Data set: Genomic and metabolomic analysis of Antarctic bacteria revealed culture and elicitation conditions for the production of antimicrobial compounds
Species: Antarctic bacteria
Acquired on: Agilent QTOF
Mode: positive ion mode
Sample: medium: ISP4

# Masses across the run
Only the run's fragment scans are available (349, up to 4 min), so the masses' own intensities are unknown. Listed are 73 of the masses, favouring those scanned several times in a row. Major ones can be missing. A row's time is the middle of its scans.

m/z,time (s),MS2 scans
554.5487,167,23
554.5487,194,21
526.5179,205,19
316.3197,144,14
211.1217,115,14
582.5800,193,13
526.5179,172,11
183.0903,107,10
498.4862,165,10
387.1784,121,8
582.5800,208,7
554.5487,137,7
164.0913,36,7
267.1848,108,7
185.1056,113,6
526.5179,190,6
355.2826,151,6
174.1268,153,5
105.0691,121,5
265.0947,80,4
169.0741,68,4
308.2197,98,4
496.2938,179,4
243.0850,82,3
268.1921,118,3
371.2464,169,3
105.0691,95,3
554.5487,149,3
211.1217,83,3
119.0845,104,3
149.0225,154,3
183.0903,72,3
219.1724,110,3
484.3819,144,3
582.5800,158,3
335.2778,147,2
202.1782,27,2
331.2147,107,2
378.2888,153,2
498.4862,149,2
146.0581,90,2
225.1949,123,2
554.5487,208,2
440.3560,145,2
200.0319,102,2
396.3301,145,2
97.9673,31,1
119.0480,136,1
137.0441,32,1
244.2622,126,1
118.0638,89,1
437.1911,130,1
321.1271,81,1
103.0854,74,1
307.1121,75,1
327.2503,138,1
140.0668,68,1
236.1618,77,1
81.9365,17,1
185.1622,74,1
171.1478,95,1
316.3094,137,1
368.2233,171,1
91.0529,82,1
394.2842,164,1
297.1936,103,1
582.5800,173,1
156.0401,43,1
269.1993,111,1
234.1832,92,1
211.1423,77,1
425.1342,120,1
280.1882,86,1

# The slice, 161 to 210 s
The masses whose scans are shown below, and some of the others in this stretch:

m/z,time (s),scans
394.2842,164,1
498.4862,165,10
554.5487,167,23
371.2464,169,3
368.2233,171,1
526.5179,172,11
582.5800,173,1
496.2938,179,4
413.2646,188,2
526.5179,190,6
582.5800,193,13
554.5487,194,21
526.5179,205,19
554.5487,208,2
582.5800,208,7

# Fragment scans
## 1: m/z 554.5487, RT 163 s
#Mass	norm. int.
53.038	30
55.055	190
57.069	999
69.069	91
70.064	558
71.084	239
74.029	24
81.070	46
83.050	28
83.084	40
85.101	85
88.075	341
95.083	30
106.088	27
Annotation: Fragment formulas: 85.101 C6H13+, 83.084 C6H11+, 81.070 C6H9+, 69.069 C5H9+, 57.069 C4H9+, 55.055 C4H7+. Best ion formula, uncertain: C35H72NO3+. (p = 0.88)

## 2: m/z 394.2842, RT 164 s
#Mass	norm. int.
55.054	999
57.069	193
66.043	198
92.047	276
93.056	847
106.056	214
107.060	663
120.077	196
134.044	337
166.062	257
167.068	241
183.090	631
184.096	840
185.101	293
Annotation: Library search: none. No formula scored well. Fragments with one fitting formula: 57.069 C4H9+, 55.054 C4H7+.

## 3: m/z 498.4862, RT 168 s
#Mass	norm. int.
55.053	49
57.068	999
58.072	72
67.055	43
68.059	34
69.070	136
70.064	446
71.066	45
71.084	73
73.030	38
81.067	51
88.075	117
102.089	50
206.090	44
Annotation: Peaks explained: 69.070 C5H9+, 57.068 C4H9+. Composition C31H64NO3+; not identified further. (p = 0.93)

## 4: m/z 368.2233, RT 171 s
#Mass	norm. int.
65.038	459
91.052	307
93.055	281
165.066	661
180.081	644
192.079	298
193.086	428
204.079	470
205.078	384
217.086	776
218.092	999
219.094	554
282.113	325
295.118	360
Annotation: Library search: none. No formula scored well.

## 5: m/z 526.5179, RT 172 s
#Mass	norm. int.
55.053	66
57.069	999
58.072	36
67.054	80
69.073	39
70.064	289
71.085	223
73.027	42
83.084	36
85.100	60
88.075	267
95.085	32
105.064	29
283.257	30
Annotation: Peaks explained: 71.085 C5H11+, 67.054 C5H7+, 57.069 C4H9+. Composition C33H68NO3+; not identified further. (p = 0.96)

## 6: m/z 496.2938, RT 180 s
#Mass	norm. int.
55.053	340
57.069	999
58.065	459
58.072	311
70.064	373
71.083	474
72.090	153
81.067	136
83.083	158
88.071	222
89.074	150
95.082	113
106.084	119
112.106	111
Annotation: Best ion formula, uncertain: C28H44NNaO3P+. Another ion of the same compound would help confirm this. (p = 0.78)

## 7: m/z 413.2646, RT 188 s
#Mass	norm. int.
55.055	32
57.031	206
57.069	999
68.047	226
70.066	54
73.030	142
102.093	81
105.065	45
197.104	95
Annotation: Best ion formula, uncertain: C24H38NaO4+. A better scan would help confirm this. (p = 0.72).
Candidates for C24H38O4 [M+Na]+, with the chance of each:
Bis(2-ethylhexyl) terephthalate, CCCCC(CC)COC(=O)c1ccc(C(=O)OCC(CC)CCCC)cc1: 20%
something else: 80%

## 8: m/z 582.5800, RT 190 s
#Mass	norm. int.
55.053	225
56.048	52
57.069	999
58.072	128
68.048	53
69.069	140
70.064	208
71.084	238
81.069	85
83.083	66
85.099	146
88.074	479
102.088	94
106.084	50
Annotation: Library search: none. Formula candidates: C37H76NO3+, score 0.75. If right, neutral C37H75NO3, [M+H]+. If C37H76NO3+: assigned product ions: 88.074 C4H10NO+, 71.084 C5H11+, 57.069 C4H9+, 55.053 C4H7+.

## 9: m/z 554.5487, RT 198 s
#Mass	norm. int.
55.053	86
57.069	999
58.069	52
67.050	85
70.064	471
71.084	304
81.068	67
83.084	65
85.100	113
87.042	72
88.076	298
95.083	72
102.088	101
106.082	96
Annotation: Peaks explained: 71.084 C5H11+, 57.069 C4H9+. Best ion formula, uncertain: C35H72NO3+. (p = 0.88)

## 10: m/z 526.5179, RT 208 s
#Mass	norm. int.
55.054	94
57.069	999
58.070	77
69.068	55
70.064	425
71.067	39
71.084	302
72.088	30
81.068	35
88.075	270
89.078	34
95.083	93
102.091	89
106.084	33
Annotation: Fragment formulas: 71.084 C5H11+, 69.068 C5H9+, 57.069 C4H9+, 55.054 C4H7+. Composition C33H68NO3+; not identified further. (p = 0.96)

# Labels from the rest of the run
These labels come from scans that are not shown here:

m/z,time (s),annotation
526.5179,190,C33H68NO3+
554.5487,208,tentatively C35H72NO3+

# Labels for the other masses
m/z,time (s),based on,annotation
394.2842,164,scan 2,unknown
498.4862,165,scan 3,C31H64NO3+
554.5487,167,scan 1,tentatively C35H72NO3+
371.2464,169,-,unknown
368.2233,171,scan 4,unknown
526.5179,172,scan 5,C33H68NO3+
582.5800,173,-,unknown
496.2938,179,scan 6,tentatively C28H44NNaO3P+
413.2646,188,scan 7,tentatively C24H38NaO4+
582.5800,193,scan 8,unknown
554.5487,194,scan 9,tentatively C35H72NO3+
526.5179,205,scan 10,C33H68NO3+
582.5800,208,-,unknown